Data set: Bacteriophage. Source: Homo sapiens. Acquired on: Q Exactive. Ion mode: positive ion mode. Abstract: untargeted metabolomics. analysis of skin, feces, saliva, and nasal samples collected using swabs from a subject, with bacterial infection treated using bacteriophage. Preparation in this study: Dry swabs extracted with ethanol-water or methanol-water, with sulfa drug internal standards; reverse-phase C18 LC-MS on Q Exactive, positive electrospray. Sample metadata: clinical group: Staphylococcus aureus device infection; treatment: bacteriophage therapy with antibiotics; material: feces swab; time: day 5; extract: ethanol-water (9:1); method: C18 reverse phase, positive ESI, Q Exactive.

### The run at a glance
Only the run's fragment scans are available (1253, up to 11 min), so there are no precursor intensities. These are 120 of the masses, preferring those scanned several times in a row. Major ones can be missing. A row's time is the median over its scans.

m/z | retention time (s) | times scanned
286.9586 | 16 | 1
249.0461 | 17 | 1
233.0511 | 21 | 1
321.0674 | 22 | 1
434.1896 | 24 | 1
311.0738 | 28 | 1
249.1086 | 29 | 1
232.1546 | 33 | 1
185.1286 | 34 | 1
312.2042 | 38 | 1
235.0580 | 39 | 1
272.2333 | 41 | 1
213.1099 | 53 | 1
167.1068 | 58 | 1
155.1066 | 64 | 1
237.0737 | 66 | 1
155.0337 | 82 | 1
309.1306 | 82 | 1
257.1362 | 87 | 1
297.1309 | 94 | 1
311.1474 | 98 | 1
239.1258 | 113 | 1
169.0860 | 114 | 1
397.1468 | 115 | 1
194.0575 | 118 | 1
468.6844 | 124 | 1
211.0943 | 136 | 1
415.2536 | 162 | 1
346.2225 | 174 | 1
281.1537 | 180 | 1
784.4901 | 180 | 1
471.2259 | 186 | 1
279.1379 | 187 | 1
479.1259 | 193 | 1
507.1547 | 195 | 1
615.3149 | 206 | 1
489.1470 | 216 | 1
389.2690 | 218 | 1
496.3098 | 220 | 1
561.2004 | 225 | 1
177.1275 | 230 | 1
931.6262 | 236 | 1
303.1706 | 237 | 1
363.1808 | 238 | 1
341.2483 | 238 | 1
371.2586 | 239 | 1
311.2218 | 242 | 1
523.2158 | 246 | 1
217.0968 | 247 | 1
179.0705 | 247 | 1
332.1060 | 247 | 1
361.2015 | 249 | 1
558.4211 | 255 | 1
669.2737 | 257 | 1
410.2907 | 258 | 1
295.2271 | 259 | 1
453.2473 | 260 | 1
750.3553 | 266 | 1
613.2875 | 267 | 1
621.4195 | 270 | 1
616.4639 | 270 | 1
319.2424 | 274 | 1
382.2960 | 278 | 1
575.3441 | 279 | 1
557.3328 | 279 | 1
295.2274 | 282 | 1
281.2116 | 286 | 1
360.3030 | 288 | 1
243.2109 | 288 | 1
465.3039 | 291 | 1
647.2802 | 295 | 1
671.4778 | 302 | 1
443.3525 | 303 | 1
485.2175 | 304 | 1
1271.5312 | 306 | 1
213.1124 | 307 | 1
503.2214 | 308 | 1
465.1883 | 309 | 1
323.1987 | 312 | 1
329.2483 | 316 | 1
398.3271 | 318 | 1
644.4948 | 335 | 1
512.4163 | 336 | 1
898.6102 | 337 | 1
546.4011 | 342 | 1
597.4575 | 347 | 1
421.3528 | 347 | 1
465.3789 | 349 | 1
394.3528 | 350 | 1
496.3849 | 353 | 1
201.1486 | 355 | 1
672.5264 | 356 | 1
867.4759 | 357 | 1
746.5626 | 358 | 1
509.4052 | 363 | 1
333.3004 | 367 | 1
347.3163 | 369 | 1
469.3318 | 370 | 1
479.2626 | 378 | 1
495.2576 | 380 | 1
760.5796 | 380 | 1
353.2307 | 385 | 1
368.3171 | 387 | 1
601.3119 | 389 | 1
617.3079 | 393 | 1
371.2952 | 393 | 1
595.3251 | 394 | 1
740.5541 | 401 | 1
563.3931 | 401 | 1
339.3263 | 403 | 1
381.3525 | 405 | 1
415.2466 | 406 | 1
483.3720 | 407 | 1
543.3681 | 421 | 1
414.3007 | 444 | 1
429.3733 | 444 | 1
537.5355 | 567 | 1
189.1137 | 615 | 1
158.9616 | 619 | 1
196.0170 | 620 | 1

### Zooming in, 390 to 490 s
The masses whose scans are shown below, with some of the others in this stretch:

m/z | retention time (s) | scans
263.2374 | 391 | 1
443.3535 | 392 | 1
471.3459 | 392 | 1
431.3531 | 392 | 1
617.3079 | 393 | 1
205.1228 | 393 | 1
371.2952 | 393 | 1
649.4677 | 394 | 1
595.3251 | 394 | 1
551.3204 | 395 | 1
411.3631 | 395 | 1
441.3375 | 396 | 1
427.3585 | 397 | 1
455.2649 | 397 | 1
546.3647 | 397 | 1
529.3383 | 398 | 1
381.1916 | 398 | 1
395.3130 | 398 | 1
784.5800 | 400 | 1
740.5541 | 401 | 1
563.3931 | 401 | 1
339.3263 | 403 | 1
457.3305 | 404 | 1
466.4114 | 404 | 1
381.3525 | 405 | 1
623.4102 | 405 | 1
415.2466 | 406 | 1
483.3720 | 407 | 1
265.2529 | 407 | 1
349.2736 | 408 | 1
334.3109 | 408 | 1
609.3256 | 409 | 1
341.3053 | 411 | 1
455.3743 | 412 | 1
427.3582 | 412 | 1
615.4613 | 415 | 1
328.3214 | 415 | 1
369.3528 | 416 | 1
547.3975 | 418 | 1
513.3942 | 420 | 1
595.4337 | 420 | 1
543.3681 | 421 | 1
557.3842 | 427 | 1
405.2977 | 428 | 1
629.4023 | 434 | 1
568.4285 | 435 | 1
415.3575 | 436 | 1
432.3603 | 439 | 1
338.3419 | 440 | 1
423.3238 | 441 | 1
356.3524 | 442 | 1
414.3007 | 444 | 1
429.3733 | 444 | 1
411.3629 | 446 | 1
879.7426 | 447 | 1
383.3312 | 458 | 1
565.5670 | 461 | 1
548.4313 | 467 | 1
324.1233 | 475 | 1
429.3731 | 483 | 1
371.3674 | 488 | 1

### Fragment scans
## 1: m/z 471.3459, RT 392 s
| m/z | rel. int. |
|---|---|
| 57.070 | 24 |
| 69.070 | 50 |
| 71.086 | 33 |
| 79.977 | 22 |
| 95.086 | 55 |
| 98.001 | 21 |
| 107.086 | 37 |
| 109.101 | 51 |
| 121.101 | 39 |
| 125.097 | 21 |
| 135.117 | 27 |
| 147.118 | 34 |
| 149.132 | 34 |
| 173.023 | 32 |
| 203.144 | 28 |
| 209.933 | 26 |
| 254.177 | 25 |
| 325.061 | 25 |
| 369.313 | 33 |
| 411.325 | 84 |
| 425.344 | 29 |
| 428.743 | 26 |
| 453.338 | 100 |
Composition C30H47O4+; not identified further. A better scan would help confirm this. Confidence 0.95.
Assigned peaks:
  57.070 = C4H9+
  69.070 = C5H9+
  71.086 = C5H11+
  95.086 = C7H11+
  107.086 = C8H11+
  109.101 = C8H13+
  121.101 = C9H13+
  135.117 = C10H15+
  147.118 = C11H15+
  149.132 = C11H17+
  203.144 = C14H19O+
  425.344 = C29H45O2+
  453.338 = C30H45O3+

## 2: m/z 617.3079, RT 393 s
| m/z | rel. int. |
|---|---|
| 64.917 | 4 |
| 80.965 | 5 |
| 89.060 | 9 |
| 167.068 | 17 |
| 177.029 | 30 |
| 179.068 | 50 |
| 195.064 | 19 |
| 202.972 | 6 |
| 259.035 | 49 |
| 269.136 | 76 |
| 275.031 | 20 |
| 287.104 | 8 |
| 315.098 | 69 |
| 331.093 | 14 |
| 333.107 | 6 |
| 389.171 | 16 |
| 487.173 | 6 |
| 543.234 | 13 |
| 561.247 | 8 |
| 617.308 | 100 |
Precursor loses C4H8 to 561.247. By mass alone: 89.060 C4H9O2+.

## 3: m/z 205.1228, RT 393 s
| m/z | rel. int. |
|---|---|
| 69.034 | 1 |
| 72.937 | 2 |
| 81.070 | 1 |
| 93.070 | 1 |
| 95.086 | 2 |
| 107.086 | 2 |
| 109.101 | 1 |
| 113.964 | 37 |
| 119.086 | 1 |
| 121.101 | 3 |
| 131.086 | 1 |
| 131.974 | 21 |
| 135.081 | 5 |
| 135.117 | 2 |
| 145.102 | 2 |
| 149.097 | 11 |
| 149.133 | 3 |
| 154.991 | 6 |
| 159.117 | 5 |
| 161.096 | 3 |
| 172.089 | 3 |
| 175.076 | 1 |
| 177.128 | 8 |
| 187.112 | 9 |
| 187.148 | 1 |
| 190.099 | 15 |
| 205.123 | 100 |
Best ion formula, uncertain: C13H17O2+. This spectrum alone may not be enough to confirm it.

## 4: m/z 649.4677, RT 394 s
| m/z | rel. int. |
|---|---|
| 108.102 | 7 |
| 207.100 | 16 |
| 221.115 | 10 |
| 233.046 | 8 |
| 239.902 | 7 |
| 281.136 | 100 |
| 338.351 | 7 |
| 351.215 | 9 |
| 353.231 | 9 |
Likely formula C36H66O8 ([M+Na]+, ion C36H66NaO8+). Confidence 0.90.
Ranked candidates for C36H66O8 [M+Na]+:
  CCCCCC=CCC(O)C(O)CCCCCCCC(=O)OOOC(=O)CCCCCCCC=CCC(O)CCCCCC (in silico), p=10%
  other, p=90%
Assigned peaks:
  207.100 = C10H16NaO3+
  221.115 = C11H18NaO3+
  281.136 = C13H22NaO5+
  351.215 = C18H32NaO5+
  353.231 = C18H34NaO5+

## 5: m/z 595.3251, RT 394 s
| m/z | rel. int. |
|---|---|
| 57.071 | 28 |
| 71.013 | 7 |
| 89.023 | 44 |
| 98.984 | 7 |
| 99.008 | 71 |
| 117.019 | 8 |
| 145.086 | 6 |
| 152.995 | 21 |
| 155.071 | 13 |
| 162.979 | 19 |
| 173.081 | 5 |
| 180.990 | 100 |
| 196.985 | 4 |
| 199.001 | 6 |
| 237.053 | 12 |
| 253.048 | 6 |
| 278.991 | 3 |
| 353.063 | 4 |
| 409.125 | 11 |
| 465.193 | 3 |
Best ion formula, uncertain: C28H52O11P+. Confidence 0.65.
Assigned peaks:
  57.071 = C4H9+
  71.013 = C3H3O2+
  89.023 = C3H5O3+
  98.984 = H4O4P+
  99.008 = C4H3O3+
  117.019 = C4H5O4+
  145.086 = C7H13O3+
  152.995 = C3H6O5P+
  155.071 = C8H11O3+
  162.979 = C4H4O5P+
  173.081 = C8H13O4+
  180.990 = C4H6O6P+
  199.001 = C4H8O7P+
  237.053 = C8H14O6P+
  253.048 = C8H14O7P+
  353.063 = C12H18O10P+
  409.125 = C16H26O10P+

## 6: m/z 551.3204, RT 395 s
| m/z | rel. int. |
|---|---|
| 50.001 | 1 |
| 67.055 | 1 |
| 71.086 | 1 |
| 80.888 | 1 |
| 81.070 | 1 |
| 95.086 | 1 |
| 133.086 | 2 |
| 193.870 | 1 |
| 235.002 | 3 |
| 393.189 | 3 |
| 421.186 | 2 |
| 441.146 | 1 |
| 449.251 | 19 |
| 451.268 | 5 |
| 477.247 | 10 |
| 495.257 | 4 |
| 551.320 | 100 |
Likely formula C28H48O9 ([M+Na]+, ion C28H48NaO9+). Another ion of the same compound would help confirm this. Confidence 0.81.
Assigned peaks:
  67.055 = C5H7+
  71.086 = C5H11+
  81.070 = C6H9+
  95.086 = C7H11+
  133.086 = C6H13O3+
  393.189 = C19H30NaO7+
  449.251 = C23H38NaO7+
  451.268 = C23H40NaO7+
  477.247 = C24H38NaO8+
  495.257 = C24H40NaO9+
  551.320 = precursor

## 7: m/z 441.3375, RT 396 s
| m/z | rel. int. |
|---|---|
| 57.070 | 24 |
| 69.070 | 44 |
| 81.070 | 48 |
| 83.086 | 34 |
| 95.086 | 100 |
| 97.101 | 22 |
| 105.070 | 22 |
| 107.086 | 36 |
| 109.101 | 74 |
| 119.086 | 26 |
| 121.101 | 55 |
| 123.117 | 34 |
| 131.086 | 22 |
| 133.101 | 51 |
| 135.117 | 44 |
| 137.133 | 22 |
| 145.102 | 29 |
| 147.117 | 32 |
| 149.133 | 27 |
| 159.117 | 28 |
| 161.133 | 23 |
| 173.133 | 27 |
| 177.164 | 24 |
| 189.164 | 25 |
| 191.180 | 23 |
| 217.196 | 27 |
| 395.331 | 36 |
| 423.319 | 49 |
Composition C29H45O3+; not identified further. A better scan would help confirm this. Confidence 0.97.
Assigned peaks:
  57.070 = C4H9+
  69.070 = C5H9+
  81.070 = C6H9+
  83.086 = C6H11+
  95.086 = C7H11+
  97.101 = C7H13+
  105.070 = C8H9+
  107.086 = C8H11+
  109.101 = C8H13+
  119.086 = C9H11+
  121.101 = C9H13+
  123.117 = C9H15+
  131.086 = C10H11+
  133.101 = C10H13+
  135.117 = C10H15+
  137.133 = C10H17+
  145.102 = C11H13+
  147.117 = C11H15+
  149.133 = C11H17+
  159.117 = C12H15+
  161.133 = C12H17+
  173.133 = C13H17+
  177.164 = C13H21+
  189.164 = C14H21+
  191.180 = C14H23+
  217.196 = C16H25+
  395.331 = C28H43O+

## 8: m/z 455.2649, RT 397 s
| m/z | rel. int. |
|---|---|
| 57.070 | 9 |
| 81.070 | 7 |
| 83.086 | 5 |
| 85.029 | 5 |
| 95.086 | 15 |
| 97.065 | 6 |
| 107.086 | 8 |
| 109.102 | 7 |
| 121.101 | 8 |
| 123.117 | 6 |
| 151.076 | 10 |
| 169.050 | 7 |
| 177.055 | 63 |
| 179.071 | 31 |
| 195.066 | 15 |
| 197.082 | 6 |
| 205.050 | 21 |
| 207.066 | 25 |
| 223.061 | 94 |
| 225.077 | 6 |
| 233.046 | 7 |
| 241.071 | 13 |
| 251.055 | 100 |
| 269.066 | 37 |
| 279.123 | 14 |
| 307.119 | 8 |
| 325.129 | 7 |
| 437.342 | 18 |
Best ion formula, uncertain: C24H39O8+. Confidence 0.50.
Assigned peaks:
  57.070 = C4H9+
  81.070 = C6H9+
  83.086 = C6H11+
  85.029 = C4H5O2+
  95.086 = C7H11+
  97.065 = C6H9O+
  107.086 = C8H11+
  109.102 = C8H13+
  121.101 = C9H13+
  123.117 = C9H15+
  151.076 = C9H11O2+
  169.050 = C8H9O4+
  177.055 = C10H9O3+
  179.071 = C10H11O3+
  195.066 = C10H11O4+
  197.082 = C10H13O4+
  205.050 = C11H9O4+
  207.066 = C11H11O4+
  223.061 = C11H11O5+
  225.077 = C11H13O5+
  233.046 = C12H9O5+
  241.071 = C11H13O6+
  269.066 = C12H13O7+
  279.123 = C15H19O5+
  325.129 = C16H21O7+

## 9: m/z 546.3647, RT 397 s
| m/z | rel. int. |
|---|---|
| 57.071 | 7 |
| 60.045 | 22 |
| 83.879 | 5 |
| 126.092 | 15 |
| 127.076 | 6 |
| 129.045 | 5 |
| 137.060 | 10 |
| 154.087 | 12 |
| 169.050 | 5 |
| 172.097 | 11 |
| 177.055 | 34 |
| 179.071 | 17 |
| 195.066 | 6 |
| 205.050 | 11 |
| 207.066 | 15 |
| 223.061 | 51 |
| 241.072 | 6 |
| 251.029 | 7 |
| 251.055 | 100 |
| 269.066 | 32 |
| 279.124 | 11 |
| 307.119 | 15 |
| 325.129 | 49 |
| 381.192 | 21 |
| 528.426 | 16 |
Elutes with scan 6, and the two masses fit one molecule, C28H48O9, as [M+Na]+ there and [M+NH4]+ here. The ion is then C28H52NO9+.
Assigned peaks:
  57.071 = C4H9+
  127.076 = C7H11O2+
  137.060 = C8H9O2+
  154.087 = C8H12NO2+
  169.050 = C8H9O4+
  172.097 = C8H14NO3+
  177.055 = C10H9O3+
  179.071 = C10H11O3+
  195.066 = C10H11O4+
  205.050 = C11H9O4+
  207.066 = C11H11O4+
  223.061 = C11H11O5+
  241.072 = C11H13O6+
  251.055 = C12H11O6+
  269.066 = C12H13O7+

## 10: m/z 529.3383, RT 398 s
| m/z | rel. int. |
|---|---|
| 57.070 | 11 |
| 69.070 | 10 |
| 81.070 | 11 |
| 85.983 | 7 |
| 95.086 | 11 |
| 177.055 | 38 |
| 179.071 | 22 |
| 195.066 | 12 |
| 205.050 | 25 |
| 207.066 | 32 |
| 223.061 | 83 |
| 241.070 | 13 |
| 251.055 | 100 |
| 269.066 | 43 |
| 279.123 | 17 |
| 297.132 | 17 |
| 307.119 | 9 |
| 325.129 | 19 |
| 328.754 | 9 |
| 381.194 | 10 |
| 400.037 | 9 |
Comes out with scan 6, and the two masses fit one molecule, C28H48O9, as [M+Na]+ there and [M+H]+ here. So this ion is probably C28H49O9+.
Assigned peaks:
  57.070 = C4H9+
  69.070 = C5H9+
  81.070 = C6H9+
  95.086 = C7H11+
  177.055 = C10H9O3+
  179.071 = C10H11O3+
  195.066 = C10H11O4+
  205.050 = C11H9O4+
  207.066 = C11H11O4+
  223.061 = C11H11O5+
  241.070 = C11H13O6+
  251.055 = C12H11O6+
  269.066 = C12H13O7+
  279.123 = C15H19O5+

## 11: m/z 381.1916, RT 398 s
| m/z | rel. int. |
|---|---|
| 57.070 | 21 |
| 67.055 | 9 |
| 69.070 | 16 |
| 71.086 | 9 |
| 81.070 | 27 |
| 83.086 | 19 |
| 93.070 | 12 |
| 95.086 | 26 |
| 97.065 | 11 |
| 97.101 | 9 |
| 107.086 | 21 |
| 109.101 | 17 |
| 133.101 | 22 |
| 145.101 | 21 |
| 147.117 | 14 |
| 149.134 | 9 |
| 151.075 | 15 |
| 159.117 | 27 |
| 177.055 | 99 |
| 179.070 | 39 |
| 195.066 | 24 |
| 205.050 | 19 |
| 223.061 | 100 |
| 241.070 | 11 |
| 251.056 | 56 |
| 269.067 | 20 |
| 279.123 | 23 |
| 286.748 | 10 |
Best ion formula, uncertain: C20H29O7+. Confidence 0.59.
Assigned peaks:
  57.070 = C4H9+
  67.055 = C5H7+
  69.070 = C5H9+
  71.086 = C5H11+
  81.070 = C6H9+
  83.086 = C6H11+
  93.070 = C7H9+
  95.086 = C7H11+
  97.065 = C6H9O+
  97.101 = C7H13+
  107.086 = C8H11+
  109.101 = C8H13+
  133.101 = C10H13+
  145.101 = C11H13+
  147.117 = C11H15+
  151.075 = C9H11O2+
  159.117 = C12H15+
  177.055 = C10H9O3+
  179.070 = C10H11O3+
  195.066 = C10H11O4+
  205.050 = C11H9O4+
  223.061 = C11H11O5+
  241.070 = C11H13O6+
  251.056 = C12H11O6+
  269.067 = C12H13O7+
  279.123 = C15H19O5+

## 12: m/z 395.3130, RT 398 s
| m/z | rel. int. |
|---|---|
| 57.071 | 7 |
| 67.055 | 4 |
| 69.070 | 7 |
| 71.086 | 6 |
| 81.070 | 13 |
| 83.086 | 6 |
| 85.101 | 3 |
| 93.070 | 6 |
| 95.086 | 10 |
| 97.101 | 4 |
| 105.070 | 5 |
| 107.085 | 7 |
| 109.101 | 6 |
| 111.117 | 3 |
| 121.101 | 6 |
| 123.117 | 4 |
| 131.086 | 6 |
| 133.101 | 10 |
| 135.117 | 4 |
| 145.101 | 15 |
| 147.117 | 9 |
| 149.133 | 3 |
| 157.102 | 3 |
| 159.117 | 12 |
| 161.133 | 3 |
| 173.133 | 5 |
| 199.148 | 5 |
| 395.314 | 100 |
By mass alone: 173.133 C13H17+, 161.133 C12H17+, 159.117 C12H15+, 157.102 C12H13+, 149.133 C11H17+, 147.117 C11H15+, 145.101 C11H13+, 135.117 C10H15+, 133.101 C10H13+, 131.086 C10H11+, 123.117 C9H15+, 121.101 C9H13+, 111.117 C8H15+, 109.101 C8H13+, 107.085 C8H11+, 105.070 C8H9+, 97.101 C7H13+, 95.086 C7H11+, 93.070 C7H9+, 85.101 C6H13+, 83.086 C6H11+, 81.070 C6H9+, 71.086 C5H11+, 69.070 C5H9+, 67.055 C5H7+, 57.071 C4H9+.

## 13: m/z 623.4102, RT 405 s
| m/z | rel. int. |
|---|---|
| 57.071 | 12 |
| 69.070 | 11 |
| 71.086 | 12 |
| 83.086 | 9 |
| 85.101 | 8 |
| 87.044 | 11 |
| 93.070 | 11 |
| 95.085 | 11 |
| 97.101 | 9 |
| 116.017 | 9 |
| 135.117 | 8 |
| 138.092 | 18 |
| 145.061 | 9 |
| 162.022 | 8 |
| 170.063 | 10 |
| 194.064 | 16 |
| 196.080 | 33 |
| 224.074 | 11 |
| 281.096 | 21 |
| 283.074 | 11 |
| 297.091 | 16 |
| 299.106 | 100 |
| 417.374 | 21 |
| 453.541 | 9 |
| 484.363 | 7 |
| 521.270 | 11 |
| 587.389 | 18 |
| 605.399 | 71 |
Formula candidates: C34H59N2O6S+ 0.09. Precursor loses H2O to 605.399, 2 H2O to 587.389. By mass alone: 145.061 C5H9N2O3+, 138.092 C8H12NO+, 135.117 C10H15+, 97.101 C7H13+, 95.085 C7H11+, 93.070 C7H9+, 87.044 C4H7O2+, 85.101 C6H13+, 83.086 C6H11+, 71.086 C5H11+, 69.070 C5H9+, 57.071 C4H9+.

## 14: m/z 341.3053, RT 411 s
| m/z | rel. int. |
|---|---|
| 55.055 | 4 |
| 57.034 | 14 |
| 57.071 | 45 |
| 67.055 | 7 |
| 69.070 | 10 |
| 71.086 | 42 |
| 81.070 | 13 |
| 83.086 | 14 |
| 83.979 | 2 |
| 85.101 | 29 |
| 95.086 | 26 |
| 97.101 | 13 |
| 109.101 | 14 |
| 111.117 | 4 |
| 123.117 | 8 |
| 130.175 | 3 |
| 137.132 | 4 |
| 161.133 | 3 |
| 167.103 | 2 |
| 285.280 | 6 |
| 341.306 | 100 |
Composition C21H41O3+; not identified further. Confidence 1.00.
Assigned peaks:
  55.055 = C4H7+
  57.034 = C3H5O+
  57.071 = C4H9+
  67.055 = C5H7+
  69.070 = C5H9+
  71.086 = C5H11+
  81.070 = C6H9+
  83.086 = C6H11+
  85.101 = C6H13+
  95.086 = C7H11+
  97.101 = C7H13+
  109.101 = C8H13+
  111.117 = C8H15+
  123.117 = C9H15+
  137.132 = C10H17+
  161.133 = C12H17+
  285.280 = C18H37O2+
  341.306 = precursor

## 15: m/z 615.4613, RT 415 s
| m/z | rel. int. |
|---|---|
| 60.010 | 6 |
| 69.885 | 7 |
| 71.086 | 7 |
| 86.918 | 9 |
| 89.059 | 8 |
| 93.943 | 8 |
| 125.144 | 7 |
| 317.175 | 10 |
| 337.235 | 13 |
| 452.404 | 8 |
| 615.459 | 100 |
Best ion formula, uncertain: C36H64NaO6+. A better scan would help confirm this.

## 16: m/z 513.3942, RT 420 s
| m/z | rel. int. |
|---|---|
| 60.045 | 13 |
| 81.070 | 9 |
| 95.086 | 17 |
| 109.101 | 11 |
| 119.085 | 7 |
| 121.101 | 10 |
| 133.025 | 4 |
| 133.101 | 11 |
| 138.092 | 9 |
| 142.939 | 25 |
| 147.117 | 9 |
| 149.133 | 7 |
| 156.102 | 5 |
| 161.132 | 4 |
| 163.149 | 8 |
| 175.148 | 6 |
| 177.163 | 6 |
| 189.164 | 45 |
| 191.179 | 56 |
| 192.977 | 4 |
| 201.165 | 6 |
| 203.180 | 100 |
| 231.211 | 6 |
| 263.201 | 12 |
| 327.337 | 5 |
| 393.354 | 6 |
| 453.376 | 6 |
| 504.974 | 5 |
Composition C33H53O4+; not identified further. Confidence 1.00.
Assigned peaks:
  81.070 = C6H9+
  95.086 = C7H11+
  109.101 = C8H13+
  119.085 = C9H11+
  121.101 = C9H13+
  133.101 = C10H13+
  147.117 = C11H15+
  149.133 = C11H17+
  161.132 = C12H17+
  163.149 = C12H19+
  175.148 = C13H19+
  177.163 = C13H21+
  189.164 = C14H21+
  191.179 = C14H23+
  201.165 = C15H21+
  203.180 = C15H23+
  231.211 = C17H27+
  263.201 = C17H27O2+

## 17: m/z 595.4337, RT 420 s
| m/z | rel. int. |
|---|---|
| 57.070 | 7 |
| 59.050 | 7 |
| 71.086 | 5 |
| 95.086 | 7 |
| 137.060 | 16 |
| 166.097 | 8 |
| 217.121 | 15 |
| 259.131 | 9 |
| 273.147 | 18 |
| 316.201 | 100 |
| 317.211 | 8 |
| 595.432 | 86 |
Formula candidates: C36H60NaO5+ 0.18. By mass alone: 95.086 C7H11+, 71.086 C5H11+, 59.050 C3H7O+, 57.070 C4H9+.

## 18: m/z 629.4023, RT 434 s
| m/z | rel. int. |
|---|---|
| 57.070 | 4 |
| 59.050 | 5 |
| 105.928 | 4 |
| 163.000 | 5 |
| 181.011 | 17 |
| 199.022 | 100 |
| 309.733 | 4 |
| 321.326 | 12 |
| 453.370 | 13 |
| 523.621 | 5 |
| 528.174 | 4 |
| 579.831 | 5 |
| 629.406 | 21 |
Likely formula C35H58O8 ([M+Na]+, ion C35H58NaO8+). Confidence 0.92.
Ranked candidates for C35H58O8 [M+Na]+:
  Cc1c(C)c2c(c(C)c1OC1OC(C(=O)O)C(O)C(O)C1O)CCC(C)(CCCC(C)CCCC(C)CCCC(C)C)O2 (in silico), p=14%
  other, p=86%
Assigned peaks:
  59.050 = C3H7O+
  163.000 = C6H4NaO4+
  181.011 = C6H6NaO5+
  199.022 = C6H8NaO6+
  453.370 = C29H50NaO2+
  629.406 = precursor

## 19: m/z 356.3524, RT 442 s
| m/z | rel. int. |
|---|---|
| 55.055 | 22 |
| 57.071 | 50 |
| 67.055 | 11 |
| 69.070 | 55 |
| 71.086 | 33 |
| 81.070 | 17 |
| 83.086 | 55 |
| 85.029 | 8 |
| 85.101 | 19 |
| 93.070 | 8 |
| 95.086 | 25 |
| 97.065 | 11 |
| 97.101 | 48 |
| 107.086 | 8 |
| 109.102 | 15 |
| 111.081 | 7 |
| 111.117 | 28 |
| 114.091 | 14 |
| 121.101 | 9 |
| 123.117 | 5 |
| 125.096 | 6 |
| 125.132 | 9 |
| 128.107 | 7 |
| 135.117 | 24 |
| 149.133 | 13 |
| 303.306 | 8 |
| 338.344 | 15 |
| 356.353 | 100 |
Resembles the [M+H]+ spectrum of FA 22:1 (m/z 339.3258); the precursor differs by +H3N. That gives C22H46NO2+. Likely change: ammonia added, most simply the ammonium adduct of the same compound. Treat the relationship as a lead only.
Assigned peaks:
  55.055 = C4H7+
  57.071 = C4H9+
  67.055 = C5H7+
  69.070 = C5H9+
  71.086 = C5H11+
  81.070 = C6H9+
  83.086 = C6H11+
  85.101 = C6H13+
  93.070 = C7H9+
  95.086 = C7H11+
  97.065 = C6H9O+
  97.101 = C7H13+
  107.086 = C8H11+
  109.102 = C8H13+
  111.081 = C7H11O+
  111.117 = C8H15+
  114.091 = C6H12NO+
  121.101 = C9H13+
  123.117 = C9H15+
  125.096 = C8H13O+
  125.132 = C9H17+
  128.107 = C7H14NO+
  135.117 = C10H15+
  149.133 = C11H17+
  303.306 = C22H39+
  338.344 = C22H44NO+
  356.353 = precursor

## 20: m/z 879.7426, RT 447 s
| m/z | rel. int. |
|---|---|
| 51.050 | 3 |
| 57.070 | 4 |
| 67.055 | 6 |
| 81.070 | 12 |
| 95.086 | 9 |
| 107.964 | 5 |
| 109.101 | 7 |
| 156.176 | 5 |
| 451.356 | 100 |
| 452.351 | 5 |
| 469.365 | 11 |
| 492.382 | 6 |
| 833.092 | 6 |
Best ion formula, uncertain: C55H100NaO6+. This spectrum alone may not be enough to confirm it. Confidence 0.79.
Assigned peaks:
  57.070 = C4H9+
  67.055 = C5H7+
  81.070 = C6H9+
  95.086 = C7H11+
  109.101 = C8H13+
  451.356 = C29H48NaO2+
  469.365 = C29H50NaO3+

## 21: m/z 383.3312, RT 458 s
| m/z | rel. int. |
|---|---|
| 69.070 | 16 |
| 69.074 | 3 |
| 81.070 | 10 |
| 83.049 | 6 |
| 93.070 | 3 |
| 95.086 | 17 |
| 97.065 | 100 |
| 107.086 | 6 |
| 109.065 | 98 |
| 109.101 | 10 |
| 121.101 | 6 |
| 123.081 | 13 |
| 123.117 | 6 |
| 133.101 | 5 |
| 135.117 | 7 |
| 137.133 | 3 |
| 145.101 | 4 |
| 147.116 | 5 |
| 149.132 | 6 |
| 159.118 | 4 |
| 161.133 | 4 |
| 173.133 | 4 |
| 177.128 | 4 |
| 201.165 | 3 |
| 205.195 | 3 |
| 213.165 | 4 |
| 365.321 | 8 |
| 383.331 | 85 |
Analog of Brassicasterol (CC(C)C(C)C=CC(C)C1CCC2C3CC=C4CC(O)CCC4(C)C3CCC12C); mass difference -16.0313, -CH4. So [M+H]+ of C27H42O. The scaffold is a hypothesis.
Assigned peaks:
  69.070 = C5H9+
  81.070 = C6H9+
  83.049 = C5H7O+
  95.086 = C7H11+
  97.065 = C6H9O+
  107.086 = C8H11+
  109.065 = C7H9O+
  121.101 = C9H13+
  123.081 = C8H11O+
  123.117 = C9H15+
  133.101 = C10H13+
  135.117 = C10H15+
  145.101 = C11H13+
  147.116 = C11H15+
  149.132 = C11H17+
  159.118 = C12H15+
  161.133 = C12H17+
  177.128 = C12H17O+
  201.165 = C15H21+
  213.165 = C16H21+
  365.321 = C27H41+
  383.331 = precursor

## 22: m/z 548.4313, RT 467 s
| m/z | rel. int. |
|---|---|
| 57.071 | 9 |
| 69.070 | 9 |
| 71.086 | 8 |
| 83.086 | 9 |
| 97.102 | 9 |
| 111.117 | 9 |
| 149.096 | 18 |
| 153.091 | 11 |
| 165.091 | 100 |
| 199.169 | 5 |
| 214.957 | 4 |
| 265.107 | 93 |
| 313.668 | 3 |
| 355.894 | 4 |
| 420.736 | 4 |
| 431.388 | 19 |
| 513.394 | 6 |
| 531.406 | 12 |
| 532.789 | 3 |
[M+NH4]+ of C33H54O5; probably vitamin e succinate, Cc1c(C)c2c(c(C)c1OC(=O)CCC(=O)O)CCC(C)(CCCC(C)CCCC(C)CCCC(C)C)O2 or a near isomer. Confidence 0.72.
Assigned peaks:
  57.071 = C4H9+
  69.070 = C5H9+
  71.086 = C5H11+
  83.086 = C6H11+
  97.102 = C7H13+
  111.117 = C8H15+
  149.096 = C10H13O+
  153.091 = C9H13O2+
  165.091 = C10H13O2+
  199.169 = C12H23O2+
  265.107 = C14H17O5+
  431.388 = C29H51O2+
  513.394 = C33H53O4+
  531.406 = C33H55O5+

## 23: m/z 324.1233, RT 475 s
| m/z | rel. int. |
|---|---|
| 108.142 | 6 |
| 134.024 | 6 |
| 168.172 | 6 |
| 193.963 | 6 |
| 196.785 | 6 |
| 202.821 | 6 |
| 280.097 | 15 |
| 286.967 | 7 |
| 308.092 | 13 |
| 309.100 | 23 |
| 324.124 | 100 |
Composition C19H18NO4+; not identified further. Confidence 0.97.
Assigned peaks:
  134.024 = C7H4NO2+
  280.097 = C17H14NO3+
  308.092 = C18H14NO4+
  309.100 = C18H15NO4+•
  324.124 = precursor

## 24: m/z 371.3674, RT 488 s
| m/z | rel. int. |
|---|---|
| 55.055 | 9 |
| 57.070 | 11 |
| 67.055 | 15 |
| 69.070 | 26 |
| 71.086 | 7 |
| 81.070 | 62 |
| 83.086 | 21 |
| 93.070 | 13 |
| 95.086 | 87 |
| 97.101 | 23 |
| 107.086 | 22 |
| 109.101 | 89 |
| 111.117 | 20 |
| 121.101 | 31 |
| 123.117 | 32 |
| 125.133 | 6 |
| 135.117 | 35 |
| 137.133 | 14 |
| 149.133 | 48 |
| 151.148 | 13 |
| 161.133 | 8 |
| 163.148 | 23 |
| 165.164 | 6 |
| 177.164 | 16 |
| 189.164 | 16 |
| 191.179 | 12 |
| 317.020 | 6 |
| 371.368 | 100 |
Composition C27H47+; not identified further. Confidence 1.00.
Assigned peaks:
  55.055 = C4H7+
  57.070 = C4H9+
  67.055 = C5H7+
  69.070 = C5H9+
  71.086 = C5H11+
  81.070 = C6H9+
  83.086 = C6H11+
  93.070 = C7H9+
  95.086 = C7H11+
  97.101 = C7H13+
  107.086 = C8H11+
  109.101 = C8H13+
  111.117 = C8H15+
  121.101 = C9H13+
  123.117 = C9H15+
  125.133 = C9H17+
  135.117 = C10H15+
  137.133 = C10H17+
  149.133 = C11H17+
  151.148 = C11H19+
  161.133 = C12H17+
  163.148 = C12H19+
  165.164 = C12H21+
  177.164 = C13H21+
  189.164 = C14H21+
  191.179 = C14H23+
  371.368 = precursor

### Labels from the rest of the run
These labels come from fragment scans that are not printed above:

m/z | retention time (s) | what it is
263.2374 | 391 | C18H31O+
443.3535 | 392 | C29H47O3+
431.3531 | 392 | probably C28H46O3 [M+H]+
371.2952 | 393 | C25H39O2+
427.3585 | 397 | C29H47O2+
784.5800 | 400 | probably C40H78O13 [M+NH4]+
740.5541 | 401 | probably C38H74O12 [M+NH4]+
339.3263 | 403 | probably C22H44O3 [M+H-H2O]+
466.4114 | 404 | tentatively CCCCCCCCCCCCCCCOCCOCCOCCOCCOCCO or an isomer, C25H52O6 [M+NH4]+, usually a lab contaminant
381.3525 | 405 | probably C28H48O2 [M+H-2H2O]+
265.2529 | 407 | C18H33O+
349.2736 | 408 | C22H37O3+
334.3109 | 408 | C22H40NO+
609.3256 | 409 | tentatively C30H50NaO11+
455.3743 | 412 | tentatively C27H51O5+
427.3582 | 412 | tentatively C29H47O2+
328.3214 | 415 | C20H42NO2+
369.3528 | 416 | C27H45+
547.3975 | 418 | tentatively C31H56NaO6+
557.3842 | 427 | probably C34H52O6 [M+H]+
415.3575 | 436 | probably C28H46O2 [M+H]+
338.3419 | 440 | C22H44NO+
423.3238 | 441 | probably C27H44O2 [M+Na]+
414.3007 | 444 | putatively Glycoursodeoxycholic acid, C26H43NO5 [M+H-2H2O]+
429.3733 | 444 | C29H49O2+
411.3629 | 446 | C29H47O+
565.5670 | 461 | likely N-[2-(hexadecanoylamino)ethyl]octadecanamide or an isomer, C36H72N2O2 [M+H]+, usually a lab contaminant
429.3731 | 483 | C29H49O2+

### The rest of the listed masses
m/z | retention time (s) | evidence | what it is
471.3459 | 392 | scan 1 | probably C30H47O4+
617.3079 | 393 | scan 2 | no label
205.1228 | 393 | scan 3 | tentatively C13H17O2+
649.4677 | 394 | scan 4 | probably C36H66O8 [M+Na]+
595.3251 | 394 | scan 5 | tentatively C28H52O11P+
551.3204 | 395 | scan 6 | probably C28H48O9 [M+Na]+
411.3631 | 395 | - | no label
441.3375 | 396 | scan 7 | probably C29H45O3+
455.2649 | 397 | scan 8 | tentatively C24H39O8+
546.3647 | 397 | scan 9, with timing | probably [M+NH4]+ of the molecule that gives 551.3204 (C28H48O9)
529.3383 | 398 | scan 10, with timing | probably [M+H]+ of the molecule that gives 551.3204 (C28H48O9)
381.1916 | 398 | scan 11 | tentatively C20H29O7+
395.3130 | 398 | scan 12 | no label
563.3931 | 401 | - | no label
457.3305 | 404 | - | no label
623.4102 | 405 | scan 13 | no label
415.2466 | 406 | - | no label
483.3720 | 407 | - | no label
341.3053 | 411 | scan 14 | C21H41O3+
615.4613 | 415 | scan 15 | tentatively C36H64NaO6+
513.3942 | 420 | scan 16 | C33H53O4+
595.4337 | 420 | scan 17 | no label
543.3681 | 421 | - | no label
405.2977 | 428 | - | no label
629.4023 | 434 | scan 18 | probably C35H58O8 [M+Na]+
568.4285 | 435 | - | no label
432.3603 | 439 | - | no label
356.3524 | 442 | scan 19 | C22H46NO2+
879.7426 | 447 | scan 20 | tentatively C55H100NaO6+
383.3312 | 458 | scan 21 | probably C27H42O [M+H]+
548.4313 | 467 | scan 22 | likely vitamin e succinate or an isomer, C33H54O5 [M+NH4]+
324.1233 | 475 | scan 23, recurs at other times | C19H18NO4+ (perhaps background, or a peak's tail)
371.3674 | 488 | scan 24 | C27H47+

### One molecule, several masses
- At 395 s, 3 masses probably come from one molecule, C28H48O9: 551.3204 [M+Na]+, 529.3383 [M+H]+ and 546.3647 [M+NH4]+.